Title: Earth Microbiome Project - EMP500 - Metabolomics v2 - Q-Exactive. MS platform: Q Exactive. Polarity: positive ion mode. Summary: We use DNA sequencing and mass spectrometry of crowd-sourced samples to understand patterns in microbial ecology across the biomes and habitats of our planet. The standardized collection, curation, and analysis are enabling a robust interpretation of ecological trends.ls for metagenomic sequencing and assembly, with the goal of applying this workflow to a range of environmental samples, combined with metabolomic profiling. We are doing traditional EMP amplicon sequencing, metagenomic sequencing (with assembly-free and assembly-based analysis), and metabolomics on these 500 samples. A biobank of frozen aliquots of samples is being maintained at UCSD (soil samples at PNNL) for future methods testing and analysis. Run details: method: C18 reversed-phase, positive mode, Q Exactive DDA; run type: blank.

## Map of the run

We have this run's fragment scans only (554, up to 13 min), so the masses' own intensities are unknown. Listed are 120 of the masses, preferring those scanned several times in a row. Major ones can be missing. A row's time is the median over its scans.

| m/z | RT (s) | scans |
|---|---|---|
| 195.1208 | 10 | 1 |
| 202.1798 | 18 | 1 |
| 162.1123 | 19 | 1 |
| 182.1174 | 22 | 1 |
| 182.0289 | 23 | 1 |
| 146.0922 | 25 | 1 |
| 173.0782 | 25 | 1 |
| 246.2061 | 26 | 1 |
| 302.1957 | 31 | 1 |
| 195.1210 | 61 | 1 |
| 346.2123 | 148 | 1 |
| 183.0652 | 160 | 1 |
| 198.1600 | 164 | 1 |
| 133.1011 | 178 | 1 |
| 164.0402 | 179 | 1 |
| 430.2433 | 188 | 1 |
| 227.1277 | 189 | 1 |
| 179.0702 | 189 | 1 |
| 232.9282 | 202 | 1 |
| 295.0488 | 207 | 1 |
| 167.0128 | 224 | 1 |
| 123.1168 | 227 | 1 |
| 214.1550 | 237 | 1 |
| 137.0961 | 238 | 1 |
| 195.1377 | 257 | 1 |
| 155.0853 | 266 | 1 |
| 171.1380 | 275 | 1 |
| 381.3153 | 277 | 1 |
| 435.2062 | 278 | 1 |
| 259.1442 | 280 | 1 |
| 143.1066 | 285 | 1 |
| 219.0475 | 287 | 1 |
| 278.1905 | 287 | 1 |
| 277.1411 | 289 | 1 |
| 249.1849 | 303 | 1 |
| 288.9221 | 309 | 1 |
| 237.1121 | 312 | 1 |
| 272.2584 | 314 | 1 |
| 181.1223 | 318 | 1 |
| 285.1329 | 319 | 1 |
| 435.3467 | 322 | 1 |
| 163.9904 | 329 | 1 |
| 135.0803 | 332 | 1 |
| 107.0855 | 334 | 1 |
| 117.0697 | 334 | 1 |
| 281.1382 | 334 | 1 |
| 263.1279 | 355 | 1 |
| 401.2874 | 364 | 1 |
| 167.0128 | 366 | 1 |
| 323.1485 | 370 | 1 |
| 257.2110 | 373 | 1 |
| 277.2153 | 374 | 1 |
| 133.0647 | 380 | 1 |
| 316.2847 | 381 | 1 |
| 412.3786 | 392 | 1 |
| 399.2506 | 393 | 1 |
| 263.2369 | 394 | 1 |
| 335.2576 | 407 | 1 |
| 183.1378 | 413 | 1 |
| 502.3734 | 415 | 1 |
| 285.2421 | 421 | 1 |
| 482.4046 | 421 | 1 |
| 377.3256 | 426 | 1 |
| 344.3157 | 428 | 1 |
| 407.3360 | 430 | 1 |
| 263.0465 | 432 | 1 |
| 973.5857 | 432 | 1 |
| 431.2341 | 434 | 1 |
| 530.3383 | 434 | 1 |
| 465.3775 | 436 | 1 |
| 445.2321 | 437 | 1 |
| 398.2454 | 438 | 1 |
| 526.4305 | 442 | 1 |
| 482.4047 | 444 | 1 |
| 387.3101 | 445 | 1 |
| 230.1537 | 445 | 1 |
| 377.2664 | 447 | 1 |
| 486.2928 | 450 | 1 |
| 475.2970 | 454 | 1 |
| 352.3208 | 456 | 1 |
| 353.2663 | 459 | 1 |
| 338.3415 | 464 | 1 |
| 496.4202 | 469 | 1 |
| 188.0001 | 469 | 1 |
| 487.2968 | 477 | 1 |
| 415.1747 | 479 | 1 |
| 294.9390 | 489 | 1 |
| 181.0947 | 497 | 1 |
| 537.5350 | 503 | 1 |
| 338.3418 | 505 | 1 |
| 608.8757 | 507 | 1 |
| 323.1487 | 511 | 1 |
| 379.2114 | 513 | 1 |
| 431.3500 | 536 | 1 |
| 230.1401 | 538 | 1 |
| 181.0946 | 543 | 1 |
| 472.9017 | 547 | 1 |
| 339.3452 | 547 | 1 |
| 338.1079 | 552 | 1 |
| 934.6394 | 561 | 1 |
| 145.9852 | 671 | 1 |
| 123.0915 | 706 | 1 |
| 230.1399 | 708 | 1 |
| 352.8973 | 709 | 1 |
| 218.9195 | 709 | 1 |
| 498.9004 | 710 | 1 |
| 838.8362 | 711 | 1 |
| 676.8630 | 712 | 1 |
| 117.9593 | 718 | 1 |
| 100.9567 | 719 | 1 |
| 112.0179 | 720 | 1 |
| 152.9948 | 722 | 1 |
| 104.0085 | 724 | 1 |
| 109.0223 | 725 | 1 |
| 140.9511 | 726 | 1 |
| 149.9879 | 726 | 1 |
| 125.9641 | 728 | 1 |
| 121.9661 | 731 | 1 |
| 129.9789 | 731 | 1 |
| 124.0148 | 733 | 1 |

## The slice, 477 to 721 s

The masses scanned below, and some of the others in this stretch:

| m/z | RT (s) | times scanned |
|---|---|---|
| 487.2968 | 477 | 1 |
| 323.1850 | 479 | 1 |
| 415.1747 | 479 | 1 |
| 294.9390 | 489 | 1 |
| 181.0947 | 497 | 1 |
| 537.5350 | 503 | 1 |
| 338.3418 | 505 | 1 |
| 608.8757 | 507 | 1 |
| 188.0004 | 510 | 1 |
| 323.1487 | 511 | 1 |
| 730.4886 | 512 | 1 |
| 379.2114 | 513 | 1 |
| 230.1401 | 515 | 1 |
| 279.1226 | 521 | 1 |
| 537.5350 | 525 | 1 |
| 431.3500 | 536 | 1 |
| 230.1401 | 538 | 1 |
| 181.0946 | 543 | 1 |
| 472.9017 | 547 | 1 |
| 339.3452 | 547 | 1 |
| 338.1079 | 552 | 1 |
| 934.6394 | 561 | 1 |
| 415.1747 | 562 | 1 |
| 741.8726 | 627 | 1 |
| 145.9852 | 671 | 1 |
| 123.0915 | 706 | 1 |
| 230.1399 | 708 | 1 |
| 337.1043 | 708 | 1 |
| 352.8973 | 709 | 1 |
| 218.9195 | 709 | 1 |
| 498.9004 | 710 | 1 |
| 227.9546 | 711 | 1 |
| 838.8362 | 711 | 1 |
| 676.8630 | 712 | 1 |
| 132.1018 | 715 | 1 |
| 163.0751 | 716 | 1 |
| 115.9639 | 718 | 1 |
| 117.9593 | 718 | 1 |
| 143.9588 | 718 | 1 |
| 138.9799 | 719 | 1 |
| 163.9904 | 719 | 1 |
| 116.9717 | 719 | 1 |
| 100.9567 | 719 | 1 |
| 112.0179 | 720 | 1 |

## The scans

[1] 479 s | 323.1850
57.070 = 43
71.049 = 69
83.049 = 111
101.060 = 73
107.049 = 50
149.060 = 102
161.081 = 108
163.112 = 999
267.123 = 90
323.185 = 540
Ion formula probably C18H27O5+. (p = 0.60).
Peak assignments:
  57.070 = C4H9+
  71.049 = C4H7O+
  83.049 = C5H7O+
  101.060 = C5H9O2+
  107.049 = C7H7O+
  149.060 = C9H9O2+
  161.081 = C7H13O4+
  163.112 = C11H15O+
  267.123 = C14H19O5+ (loss of C4H8)
  323.185 = precursor

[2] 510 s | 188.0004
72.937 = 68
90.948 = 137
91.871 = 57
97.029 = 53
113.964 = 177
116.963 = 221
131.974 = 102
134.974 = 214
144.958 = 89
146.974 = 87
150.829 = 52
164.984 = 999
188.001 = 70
Likely inorganic or metal-containing ion. (p = 0.80)

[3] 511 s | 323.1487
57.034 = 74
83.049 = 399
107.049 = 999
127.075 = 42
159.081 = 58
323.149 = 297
Ion formula probably C17H23O6+. May be an in-source fragment. (p = 0.82).
Peak assignments:
  57.034 = C3H5O+
  83.049 = C5H7O+
  107.049 = C7H7O+
  127.075 = C7H11O2+
  159.081 = C11H11O+
  323.149 = precursor

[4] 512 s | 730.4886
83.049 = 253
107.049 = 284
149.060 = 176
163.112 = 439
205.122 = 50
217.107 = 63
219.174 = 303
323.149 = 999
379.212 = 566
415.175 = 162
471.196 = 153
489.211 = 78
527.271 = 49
Ion C42H68NO9+, likely [M+NH4]+ of C42H64O9; structure open. (p = 0.91). Class: Benzene and substituted derivatives.
Peak assignments:
  83.049 = C5H7O+
  107.049 = C7H7O+
  149.060 = C9H9O2+
  163.112 = C11H15O+
  205.122 = C13H17O2+
  217.107 = C10H17O5+
  219.174 = C15H23O+
  323.149 = C17H23O6+
  379.212 = C21H31O6+
  415.175 = C23H27O7+
  489.211 = C26H33O9+
Ranked candidates for C42H64O9 [M+NH4]+:
  CCC(=O)OCC(CO)(COC(=O)CCc1cc(C(C)(C)C)c(O)c(C(C)(C)C)c1)COC(=O)CCc1cc(C(C)(C)C)c(O)c(C(C)(C)C)c1 (in silico) (0.12)
  CC(C)(C)c1cc(CCC(=O)OCC(CO)(COCC2CO2)COC(=O)CCc2cc(C(C)(C)C)c(O)c(C(C)(C)C)c2)cc(C(C)(C)C)c1O (in silico) (0.08)
  something else (0.80)

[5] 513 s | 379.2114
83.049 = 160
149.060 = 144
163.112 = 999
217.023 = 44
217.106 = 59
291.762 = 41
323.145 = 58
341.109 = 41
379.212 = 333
Composition C21H31O6+; not identified further. May be an in-source fragment. (p = 0.97).
Peak assignments:
  83.049 = C5H7O+
  149.060 = C9H9O2+
  163.112 = C11H15O+
  217.106 = C10H17O5+
  379.212 = precursor

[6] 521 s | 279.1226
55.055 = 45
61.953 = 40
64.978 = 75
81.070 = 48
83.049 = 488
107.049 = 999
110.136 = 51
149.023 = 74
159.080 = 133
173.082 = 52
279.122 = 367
Composition C15H19O5+; not identified further. (p = 0.95).
Peak assignments:
  55.055 = C4H7+
  81.070 = C6H9+
  83.049 = C5H7O+
  107.049 = C7H7O+
  149.023 = C8H5O3+
  159.080 = C11H11O+
  173.082 = C8H13O4+
  279.122 = precursor

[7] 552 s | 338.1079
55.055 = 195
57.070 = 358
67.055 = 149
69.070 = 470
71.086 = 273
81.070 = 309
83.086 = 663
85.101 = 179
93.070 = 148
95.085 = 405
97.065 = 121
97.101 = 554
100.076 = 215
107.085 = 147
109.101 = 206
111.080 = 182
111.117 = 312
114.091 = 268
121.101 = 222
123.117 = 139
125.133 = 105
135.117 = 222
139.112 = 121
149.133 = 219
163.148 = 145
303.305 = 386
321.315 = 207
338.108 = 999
Formula only (level 4): ion C12H20NO10+; adduct uncertain.
Peak assignments:
  55.055 = C4H7+
  57.070 = C4H9+
  67.055 = C5H7+
  69.070 = C5H9+
  71.086 = C5H11+
  81.070 = C6H9+
  83.086 = C6H11+
  85.101 = C6H13+
  93.070 = C7H9+
  95.085 = C7H11+
  97.065 = C6H9O+
  97.101 = C7H13+
  100.076 = C5H10NO+
  107.085 = C8H11+
  109.101 = C8H13+
  111.080 = C7H11O+
  111.117 = C8H15+
  114.091 = C6H12NO+
  121.101 = C9H13+
  123.117 = C9H15+
  125.133 = C9H17+
  135.117 = C10H15+
  139.112 = C9H15O+
  338.108 = precursor

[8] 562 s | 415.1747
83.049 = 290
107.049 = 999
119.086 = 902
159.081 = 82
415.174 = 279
Composition C23H27O7+; not identified further. (p = 0.96).
Peak assignments:
  83.049 = C5H7O+
  107.049 = C7H7O+
  119.086 = C9H11+
  159.081 = C11H11O+
  415.174 = precursor

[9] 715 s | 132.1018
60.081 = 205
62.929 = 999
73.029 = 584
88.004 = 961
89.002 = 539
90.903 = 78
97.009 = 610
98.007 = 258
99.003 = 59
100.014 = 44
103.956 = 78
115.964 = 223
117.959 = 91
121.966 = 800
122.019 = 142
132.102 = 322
Ion formula probably C6H14NO2+. Some main peaks are unassigned, so the spectrum may be mixed.

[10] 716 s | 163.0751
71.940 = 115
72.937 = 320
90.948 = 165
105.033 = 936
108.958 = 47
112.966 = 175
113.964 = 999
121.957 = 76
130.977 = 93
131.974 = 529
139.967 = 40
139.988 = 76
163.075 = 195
Composition C10H11O2+; not identified further. Some main peaks are unassigned, so the spectrum may be mixed.

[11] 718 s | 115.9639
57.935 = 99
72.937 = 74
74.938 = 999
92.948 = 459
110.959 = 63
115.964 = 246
Likely inorganic or metal-containing ion. (p = 0.80)

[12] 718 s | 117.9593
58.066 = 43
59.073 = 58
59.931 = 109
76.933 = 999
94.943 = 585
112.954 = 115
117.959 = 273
Likely inorganic or metal-containing ion. (p = 0.80)

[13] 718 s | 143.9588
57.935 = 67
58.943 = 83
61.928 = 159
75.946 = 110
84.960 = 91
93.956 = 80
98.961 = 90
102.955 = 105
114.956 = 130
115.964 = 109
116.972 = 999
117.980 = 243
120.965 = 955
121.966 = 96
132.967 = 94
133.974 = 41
Likely inorganic or metal-containing ion. (p = 0.80)

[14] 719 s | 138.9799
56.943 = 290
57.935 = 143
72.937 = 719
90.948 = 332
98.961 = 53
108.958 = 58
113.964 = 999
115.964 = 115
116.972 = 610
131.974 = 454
Likely inorganic or metal-containing ion. (p = 0.80)

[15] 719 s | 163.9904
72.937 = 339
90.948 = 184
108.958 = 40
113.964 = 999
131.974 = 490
Likely inorganic or metal-containing ion. (p = 0.80)

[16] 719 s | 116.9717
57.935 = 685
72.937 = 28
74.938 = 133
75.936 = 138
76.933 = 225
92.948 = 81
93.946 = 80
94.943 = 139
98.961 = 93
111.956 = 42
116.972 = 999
Likely inorganic or metal-containing ion. (p = 0.80)

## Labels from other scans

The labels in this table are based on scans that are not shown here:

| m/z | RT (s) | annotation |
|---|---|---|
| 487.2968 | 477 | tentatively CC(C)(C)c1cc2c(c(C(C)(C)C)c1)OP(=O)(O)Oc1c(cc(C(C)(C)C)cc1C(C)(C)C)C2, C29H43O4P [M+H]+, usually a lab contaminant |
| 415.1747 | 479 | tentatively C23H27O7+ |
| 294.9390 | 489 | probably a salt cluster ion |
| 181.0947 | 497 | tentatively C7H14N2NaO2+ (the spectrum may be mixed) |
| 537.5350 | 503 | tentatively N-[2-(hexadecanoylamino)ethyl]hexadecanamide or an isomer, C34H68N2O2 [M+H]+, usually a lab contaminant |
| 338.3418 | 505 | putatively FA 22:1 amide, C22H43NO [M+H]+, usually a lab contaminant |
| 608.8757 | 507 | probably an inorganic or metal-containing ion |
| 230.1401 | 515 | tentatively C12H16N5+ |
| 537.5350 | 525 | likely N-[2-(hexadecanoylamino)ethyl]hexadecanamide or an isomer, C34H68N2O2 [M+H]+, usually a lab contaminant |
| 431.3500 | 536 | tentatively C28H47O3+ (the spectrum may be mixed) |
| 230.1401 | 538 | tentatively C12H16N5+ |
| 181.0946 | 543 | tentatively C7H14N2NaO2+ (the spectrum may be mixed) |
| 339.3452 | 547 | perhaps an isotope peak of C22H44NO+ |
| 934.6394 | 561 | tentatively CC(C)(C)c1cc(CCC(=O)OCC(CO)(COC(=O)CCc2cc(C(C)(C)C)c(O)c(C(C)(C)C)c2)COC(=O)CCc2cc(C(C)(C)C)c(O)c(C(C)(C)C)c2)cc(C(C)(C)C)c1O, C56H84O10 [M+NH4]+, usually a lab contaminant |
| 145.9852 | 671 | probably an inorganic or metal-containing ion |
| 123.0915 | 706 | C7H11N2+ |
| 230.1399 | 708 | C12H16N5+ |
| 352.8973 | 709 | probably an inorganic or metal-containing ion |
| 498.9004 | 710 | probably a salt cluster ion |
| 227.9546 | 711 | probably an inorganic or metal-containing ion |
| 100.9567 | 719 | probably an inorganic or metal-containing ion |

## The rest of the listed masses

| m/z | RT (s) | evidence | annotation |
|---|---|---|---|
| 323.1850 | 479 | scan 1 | tentatively C18H27O5+ |
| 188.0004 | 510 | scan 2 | probably an inorganic or metal-containing ion |
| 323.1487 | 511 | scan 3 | tentatively C17H23O6+ |
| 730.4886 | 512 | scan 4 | probably C42H64O9 [M+NH4]+ |
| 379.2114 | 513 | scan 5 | C21H31O6+ |
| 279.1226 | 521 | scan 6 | C15H19O5+ |
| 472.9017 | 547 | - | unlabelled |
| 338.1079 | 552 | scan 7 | C12H20NO10+ |
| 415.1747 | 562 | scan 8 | C23H27O7+ |
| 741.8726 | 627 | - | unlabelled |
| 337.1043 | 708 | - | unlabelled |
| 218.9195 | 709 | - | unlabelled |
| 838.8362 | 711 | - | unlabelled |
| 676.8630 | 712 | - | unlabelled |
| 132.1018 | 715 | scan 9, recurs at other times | tentatively C6H14NO2+ (the spectrum may be mixed) (perhaps background, or a peak's tail) |
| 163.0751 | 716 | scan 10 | probably C10H11O2+ (the spectrum may be mixed) |
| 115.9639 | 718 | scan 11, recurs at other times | probably an inorganic or metal-containing ion (perhaps background, or a peak's tail) |
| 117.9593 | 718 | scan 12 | probably an inorganic or metal-containing ion |
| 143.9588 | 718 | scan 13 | probably an inorganic or metal-containing ion |
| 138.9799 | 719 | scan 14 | probably an inorganic or metal-containing ion |
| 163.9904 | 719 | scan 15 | probably an inorganic or metal-containing ion |
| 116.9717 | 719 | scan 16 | probably an inorganic or metal-containing ion |
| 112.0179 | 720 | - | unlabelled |